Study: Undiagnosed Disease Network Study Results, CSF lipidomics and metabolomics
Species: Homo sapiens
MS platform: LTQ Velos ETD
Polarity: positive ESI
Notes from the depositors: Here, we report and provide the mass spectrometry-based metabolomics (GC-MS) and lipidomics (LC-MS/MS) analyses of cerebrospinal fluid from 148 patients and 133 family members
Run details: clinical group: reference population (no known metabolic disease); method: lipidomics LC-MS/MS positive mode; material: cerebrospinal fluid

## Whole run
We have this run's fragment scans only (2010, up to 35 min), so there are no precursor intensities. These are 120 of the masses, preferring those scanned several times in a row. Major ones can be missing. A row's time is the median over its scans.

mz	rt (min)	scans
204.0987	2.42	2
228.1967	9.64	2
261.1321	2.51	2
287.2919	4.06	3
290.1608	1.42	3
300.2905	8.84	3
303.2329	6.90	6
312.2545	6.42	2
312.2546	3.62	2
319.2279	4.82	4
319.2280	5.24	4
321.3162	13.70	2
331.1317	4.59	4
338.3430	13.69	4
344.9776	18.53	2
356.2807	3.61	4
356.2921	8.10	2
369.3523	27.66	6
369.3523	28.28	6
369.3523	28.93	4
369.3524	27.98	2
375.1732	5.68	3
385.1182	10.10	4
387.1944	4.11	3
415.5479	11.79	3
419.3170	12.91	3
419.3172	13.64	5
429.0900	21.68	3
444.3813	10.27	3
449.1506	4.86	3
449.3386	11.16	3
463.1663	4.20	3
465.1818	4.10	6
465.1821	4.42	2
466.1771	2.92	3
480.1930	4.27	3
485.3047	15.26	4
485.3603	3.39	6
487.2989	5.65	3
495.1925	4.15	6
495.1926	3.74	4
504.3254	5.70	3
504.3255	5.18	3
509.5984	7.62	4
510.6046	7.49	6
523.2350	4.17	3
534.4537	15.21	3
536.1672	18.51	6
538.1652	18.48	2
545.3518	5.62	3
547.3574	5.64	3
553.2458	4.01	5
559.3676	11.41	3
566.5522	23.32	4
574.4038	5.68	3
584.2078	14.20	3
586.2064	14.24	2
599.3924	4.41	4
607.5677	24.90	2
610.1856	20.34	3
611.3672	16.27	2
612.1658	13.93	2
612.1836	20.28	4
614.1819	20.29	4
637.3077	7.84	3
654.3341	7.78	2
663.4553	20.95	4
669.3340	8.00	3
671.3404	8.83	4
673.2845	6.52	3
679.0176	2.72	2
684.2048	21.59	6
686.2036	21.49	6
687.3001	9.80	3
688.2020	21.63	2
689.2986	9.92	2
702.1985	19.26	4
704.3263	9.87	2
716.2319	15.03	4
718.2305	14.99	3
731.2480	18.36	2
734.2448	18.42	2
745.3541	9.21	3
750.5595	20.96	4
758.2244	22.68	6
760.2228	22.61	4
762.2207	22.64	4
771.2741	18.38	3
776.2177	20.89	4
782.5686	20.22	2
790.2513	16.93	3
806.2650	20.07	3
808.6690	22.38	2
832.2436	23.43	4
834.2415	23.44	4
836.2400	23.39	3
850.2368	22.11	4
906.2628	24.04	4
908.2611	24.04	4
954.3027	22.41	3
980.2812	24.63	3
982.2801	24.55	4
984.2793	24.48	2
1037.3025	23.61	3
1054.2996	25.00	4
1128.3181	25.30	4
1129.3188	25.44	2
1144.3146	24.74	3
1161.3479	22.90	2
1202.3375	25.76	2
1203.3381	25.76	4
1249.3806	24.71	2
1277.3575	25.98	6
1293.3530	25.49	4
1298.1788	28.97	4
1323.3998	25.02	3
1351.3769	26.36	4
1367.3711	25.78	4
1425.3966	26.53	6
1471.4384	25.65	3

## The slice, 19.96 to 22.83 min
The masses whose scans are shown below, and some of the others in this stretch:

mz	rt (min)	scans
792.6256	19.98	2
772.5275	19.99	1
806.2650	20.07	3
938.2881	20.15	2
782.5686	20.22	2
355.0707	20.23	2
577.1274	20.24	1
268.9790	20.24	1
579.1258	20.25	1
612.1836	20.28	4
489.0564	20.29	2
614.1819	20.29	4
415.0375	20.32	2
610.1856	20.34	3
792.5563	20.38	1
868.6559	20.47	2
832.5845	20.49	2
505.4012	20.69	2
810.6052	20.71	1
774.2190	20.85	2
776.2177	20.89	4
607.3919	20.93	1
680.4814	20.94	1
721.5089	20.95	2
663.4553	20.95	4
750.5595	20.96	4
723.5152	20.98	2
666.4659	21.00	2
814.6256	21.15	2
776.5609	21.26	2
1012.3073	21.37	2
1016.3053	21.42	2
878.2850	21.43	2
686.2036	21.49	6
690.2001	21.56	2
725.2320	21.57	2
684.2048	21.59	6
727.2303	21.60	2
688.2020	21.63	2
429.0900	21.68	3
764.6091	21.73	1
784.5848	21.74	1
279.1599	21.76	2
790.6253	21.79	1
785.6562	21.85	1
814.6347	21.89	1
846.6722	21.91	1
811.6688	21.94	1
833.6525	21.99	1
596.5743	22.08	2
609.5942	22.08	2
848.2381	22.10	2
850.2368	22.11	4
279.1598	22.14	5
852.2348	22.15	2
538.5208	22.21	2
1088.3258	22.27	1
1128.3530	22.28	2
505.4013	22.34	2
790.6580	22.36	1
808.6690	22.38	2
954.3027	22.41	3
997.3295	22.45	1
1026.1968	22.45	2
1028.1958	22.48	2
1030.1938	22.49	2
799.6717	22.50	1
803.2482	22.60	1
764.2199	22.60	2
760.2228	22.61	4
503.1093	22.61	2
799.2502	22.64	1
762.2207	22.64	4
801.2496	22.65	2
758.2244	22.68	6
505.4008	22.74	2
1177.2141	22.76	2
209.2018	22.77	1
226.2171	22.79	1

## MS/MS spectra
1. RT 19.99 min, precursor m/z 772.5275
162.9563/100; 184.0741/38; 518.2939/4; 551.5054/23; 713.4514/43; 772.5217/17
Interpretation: Probably PE O-38:6, C43H76NO7P, as [M+Na]+. Another ion of the same compound would help confirm this.

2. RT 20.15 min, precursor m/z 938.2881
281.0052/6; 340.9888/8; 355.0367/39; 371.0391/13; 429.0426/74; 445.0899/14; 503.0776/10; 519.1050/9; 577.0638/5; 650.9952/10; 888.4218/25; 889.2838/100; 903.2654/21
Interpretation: Reads as siloxane background ion. A better scan would help confirm this.

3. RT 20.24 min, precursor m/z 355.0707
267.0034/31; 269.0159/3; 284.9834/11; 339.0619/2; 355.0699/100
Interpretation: Reads as siloxane background ion.

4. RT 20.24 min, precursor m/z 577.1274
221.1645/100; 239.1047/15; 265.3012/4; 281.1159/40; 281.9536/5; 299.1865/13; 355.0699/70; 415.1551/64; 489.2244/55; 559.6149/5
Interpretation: Reads as siloxane background ion. A better scan would help confirm this.

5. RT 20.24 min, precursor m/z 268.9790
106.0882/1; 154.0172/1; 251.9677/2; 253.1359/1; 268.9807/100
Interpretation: Reads as inorganic or metal-containing ion. A better scan would help confirm this.

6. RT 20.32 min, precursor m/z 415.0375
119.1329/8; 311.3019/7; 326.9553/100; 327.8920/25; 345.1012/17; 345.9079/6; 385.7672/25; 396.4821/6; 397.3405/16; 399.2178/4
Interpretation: Reads as inorganic or metal-containing ion. A better scan would help confirm this.

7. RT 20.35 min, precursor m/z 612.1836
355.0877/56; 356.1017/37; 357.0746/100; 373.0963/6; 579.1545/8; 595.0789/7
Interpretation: Reads as siloxane background ion. A better scan would help confirm this.

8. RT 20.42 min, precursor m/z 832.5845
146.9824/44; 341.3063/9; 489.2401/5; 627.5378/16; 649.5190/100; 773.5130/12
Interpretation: A weak lead: PC 38:4, C46H84NO8P, [M+Na]+.

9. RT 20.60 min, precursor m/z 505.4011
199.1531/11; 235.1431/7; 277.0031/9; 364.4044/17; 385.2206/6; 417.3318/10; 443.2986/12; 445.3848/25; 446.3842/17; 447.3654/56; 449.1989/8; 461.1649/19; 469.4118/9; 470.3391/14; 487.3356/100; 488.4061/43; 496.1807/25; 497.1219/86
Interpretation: Best ion formula, uncertain: C30H53N2O4+. A better scan would help confirm this.

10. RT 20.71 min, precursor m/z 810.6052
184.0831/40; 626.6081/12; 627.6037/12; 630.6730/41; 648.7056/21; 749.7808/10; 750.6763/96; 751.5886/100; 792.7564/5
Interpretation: Best ion formula, uncertain: C46H85NO8P+. A better scan would help confirm this.

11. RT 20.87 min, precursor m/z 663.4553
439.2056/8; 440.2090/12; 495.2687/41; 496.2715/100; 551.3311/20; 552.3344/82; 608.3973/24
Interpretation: [M+H]+ of C42H63O4P; best candidate, uncertain: Tris(2,4-di-tert-butylphenyl)phosphate, CC(C)(C)c1ccc(OP(=O)(Oc2ccc(C(C)(C)C)cc2C(C)(C)C)Oc2ccc(C(C)(C)C)cc2C(C)(C)C)c(C(C)(C)C)c1. Class: Organic phosphoric acids and derivatives.
Chance of each structure for C42H63O4P [M+H]+: 0.69 Tris(2,4-di-tert-butylphenyl)phosphate, CC(C)(C)c1ccc(OP(=O)(Oc2ccc(C(C)(C)C)cc2C(C)(C)C)Oc2ccc(C(C)(C)C)cc2C(C)(C)C)c(C(C)(C)C)c1; 0.31 other

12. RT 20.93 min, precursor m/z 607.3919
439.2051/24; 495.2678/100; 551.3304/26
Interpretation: Fragment formulas: 551.3304 C34H48O4P+, 495.2678 C30H40O4P+, 439.2051 C26H32O4P+. C38H56O4P+; most likely C38H55O4P as [M+H]+. No structure assigned. Class: Organic phosphoric acids and derivatives.
Chance of each structure for C38H55O4P [M+H]+: 0.16 CC(C)(C)c1ccc(OP(=O)(Oc2ccc(C(C)(C)C)cc2C(C)(C)C)Oc2ccc(C(C)(C)C)cc2C(C)(C)C)cc1 (in silico); 0.04 (2-tert-butylphenyl) bis(2,4-ditert-butylphenyl) phosphate, CC(C)(C)c1ccc(OP(=O)(Oc2ccccc2C(C)(C)C)Oc2ccc(C(C)(C)C)cc2C(C)(C)C)c(C(C)(C)C)c1; 0.80 other

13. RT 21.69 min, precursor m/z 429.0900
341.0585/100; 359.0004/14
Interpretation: Reads as siloxane background ion. A better scan would help confirm this.

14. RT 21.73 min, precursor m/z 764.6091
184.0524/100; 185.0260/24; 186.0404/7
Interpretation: Best ion formula, uncertain: C42H85NO8P+. The selected precursor is its M+2 isotope peak.

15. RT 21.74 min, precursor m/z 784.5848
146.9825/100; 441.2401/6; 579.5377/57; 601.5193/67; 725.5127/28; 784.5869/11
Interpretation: Fragment formulas: 725.5127 C39H75NaO8P+, 146.9825 C2H5NaO4P+. Best ion formula, uncertain: C42H84NNaO8P+. Class: Glycerophospholipids.

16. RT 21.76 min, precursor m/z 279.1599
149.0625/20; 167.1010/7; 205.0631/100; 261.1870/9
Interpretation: Best ion formula, uncertain: C16H23O4+. Much of the strong signal is not assigned to this ion.

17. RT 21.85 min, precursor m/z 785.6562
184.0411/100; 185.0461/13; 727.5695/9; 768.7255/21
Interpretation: Best ion formula, uncertain: C45H90N2O6P+. A better scan would help confirm this.

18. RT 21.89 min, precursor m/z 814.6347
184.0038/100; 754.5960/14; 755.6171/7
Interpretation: Best ion formula, uncertain: C46H89NO8P+.

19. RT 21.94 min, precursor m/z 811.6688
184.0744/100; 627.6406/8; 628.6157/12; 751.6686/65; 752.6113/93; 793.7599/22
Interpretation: Assigned ions: 627.6406 C39H83N2O3+, 184.0744 C5H15NO4P+. Lipid: SM 42:3;O2 (C47H91N2O6P, [M+H]+). Only the total of carbons and double bonds is known.

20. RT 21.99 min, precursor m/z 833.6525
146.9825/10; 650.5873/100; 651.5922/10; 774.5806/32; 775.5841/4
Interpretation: Elutes with scan 19, and together they fit one molecule, C47H91N2O6P, as [M+H]+ there and [M+Na]+ here. That would make the ion C47H91N2NaO6P+.

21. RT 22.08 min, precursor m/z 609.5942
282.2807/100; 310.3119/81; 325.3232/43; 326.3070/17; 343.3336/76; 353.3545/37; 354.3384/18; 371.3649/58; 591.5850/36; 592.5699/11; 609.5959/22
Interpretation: C38H77N2O3+; most likely C38H76N2O3 as [M+H]+. No structure assigned. Class: Fatty Acyls.

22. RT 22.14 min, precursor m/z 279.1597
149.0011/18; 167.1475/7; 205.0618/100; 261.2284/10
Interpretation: Ion formula C16H23O4+; adduct and structure open. A better scan would help confirm this. Much of the strong signal is not assigned to this ion.

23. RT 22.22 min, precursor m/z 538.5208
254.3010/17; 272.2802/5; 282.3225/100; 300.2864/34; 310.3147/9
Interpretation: Best ion formula, uncertain: C34H68NO3+. Much of the strong signal is not assigned to this ion.

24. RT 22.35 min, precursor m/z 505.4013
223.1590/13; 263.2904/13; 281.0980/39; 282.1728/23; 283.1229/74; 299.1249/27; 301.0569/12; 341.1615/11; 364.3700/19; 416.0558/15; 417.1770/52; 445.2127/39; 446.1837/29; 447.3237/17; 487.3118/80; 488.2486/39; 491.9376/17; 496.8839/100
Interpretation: Best ion formula, uncertain: C30H53N2O4+. A better scan would help confirm this.

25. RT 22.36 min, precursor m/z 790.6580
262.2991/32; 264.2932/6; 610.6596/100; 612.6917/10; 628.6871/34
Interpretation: Ion formula C48H88NO7+; adduct and structure open. A better scan would help confirm this.

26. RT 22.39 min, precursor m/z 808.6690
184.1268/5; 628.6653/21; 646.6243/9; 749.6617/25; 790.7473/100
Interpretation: Best ion formula, uncertain: C48H90NO8+. A better scan would help confirm this. Much of the strong signal is not assigned to this ion.

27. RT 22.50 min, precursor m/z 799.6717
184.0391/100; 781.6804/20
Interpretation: Best ion formula, uncertain: C46H92N2O6P+.

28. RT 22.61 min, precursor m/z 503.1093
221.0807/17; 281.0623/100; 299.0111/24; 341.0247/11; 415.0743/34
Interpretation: Reads as siloxane background ion. A better scan would help confirm this.

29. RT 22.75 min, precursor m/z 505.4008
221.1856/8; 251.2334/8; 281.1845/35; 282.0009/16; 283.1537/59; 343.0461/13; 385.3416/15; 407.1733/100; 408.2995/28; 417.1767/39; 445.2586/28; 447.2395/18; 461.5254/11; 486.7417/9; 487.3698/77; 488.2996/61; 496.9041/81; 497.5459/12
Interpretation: Best ion formula, uncertain: C30H53N2O4+. A better scan would help confirm this.

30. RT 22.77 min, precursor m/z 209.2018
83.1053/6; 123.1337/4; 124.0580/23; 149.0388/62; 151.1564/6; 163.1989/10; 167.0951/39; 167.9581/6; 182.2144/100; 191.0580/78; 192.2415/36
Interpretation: Ion formula C13H25N2+; adduct and structure open. A better scan would help confirm this.

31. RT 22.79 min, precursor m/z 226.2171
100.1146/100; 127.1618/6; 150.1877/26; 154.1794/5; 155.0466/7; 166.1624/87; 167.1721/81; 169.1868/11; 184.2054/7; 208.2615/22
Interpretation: Best ion formula, uncertain: C14H28NO+. A better scan would help confirm this.

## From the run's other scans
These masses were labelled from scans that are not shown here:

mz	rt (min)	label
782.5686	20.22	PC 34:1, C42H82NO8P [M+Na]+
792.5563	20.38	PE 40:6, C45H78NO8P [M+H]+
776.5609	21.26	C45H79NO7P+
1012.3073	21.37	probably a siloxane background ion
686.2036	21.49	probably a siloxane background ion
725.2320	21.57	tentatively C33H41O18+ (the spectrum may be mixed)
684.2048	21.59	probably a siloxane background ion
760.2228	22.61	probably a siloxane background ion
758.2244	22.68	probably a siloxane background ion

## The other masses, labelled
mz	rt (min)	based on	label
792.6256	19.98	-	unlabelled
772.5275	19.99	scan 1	likely PE O-38:6, C43H76NO7P [M+Na]+
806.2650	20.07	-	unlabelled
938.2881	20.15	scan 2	probably a siloxane background ion
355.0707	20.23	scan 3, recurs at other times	probably a siloxane background ion (perhaps background, or a peak's tail)
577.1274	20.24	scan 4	probably a siloxane background ion
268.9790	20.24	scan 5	probably an inorganic or metal-containing ion
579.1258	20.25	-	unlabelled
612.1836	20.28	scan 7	probably a siloxane background ion
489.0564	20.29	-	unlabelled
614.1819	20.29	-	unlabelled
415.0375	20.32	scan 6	probably an inorganic or metal-containing ion
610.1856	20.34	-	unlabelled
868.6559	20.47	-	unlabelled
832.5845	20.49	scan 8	tentatively PC 38:4, C46H84NO8P [M+Na]+
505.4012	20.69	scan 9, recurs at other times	tentatively C30H53N2O4+ (perhaps background, or a peak's tail)
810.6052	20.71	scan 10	tentatively C46H85NO8P+
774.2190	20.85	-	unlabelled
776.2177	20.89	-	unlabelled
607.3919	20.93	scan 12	probably C38H55O4P [M+H]+
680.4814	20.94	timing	probably [M+NH4]+ of the molecule that gives 663.4553 (tentatively Tris(2,4-di-tert-butylphenyl)phosphate), usually a lab contaminant
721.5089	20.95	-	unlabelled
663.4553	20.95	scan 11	tentatively Tris(2,4-di-tert-butylphenyl)phosphate, C42H63O4P [M+H]+, usually a lab contaminant
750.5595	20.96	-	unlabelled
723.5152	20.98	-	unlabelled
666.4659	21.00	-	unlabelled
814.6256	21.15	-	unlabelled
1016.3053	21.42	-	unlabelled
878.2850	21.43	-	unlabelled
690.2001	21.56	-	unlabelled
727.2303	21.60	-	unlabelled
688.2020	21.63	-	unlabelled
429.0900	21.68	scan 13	probably a siloxane background ion
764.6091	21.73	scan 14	perhaps an isotope peak of C42H85NO8P+
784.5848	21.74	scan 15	tentatively C42H84NNaO8P+
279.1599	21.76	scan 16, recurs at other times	tentatively C16H23O4+ (the spectrum may be mixed) (perhaps background, or a peak's tail)
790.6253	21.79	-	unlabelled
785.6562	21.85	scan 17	tentatively C45H90N2O6P+
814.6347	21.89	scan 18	tentatively C46H89NO8P+
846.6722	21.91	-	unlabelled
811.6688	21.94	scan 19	SM 42:3;O2, C47H91N2O6P [M+H]+
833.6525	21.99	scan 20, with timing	probably [M+Na]+ of the molecule that gives 811.6688 (SM 42:3;O2)
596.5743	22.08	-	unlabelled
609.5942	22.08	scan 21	probably C38H76N2O3 [M+H]+
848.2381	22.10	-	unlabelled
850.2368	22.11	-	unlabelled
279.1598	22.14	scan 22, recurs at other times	probably C16H23O4+ (the spectrum may be mixed) (perhaps background, or a peak's tail)
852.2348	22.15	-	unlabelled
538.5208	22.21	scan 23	tentatively C34H68NO3+ (the spectrum may be mixed)
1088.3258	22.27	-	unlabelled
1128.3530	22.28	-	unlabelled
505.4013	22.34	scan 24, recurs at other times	tentatively C30H53N2O4+ (perhaps background, or a peak's tail)
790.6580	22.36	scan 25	probably C48H88NO7+
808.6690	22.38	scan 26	tentatively C48H90NO8+ (the spectrum may be mixed)
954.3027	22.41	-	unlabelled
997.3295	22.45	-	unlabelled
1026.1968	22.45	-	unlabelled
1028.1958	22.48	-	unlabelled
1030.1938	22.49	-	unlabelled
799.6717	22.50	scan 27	tentatively C46H92N2O6P+
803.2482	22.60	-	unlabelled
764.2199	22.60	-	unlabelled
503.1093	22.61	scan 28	probably a siloxane background ion
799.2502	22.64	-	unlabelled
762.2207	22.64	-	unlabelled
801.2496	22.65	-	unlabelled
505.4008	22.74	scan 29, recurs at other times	tentatively C30H53N2O4+ (perhaps background, or a peak's tail)
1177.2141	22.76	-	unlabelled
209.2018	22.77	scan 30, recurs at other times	probably C13H25N2+ (perhaps background, or a peak's tail)
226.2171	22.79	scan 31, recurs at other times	tentatively C14H28NO+ (perhaps background, or a peak's tail)

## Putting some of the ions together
- At 20.95 min, 2 masses probably come from one molecule, tentatively Tris(2,4-di-tert-butylphenyl)phosphate (C42H63O4P), usually a lab contaminant: 663.4553 [M+H]+ and 680.4814 [M+NH4]+.
- At 21.94 min, 2 masses probably come from one molecule, SM 42:3;O2 (C47H91N2O6P): 811.6688 [M+H]+ and 833.6525 [M+Na]+.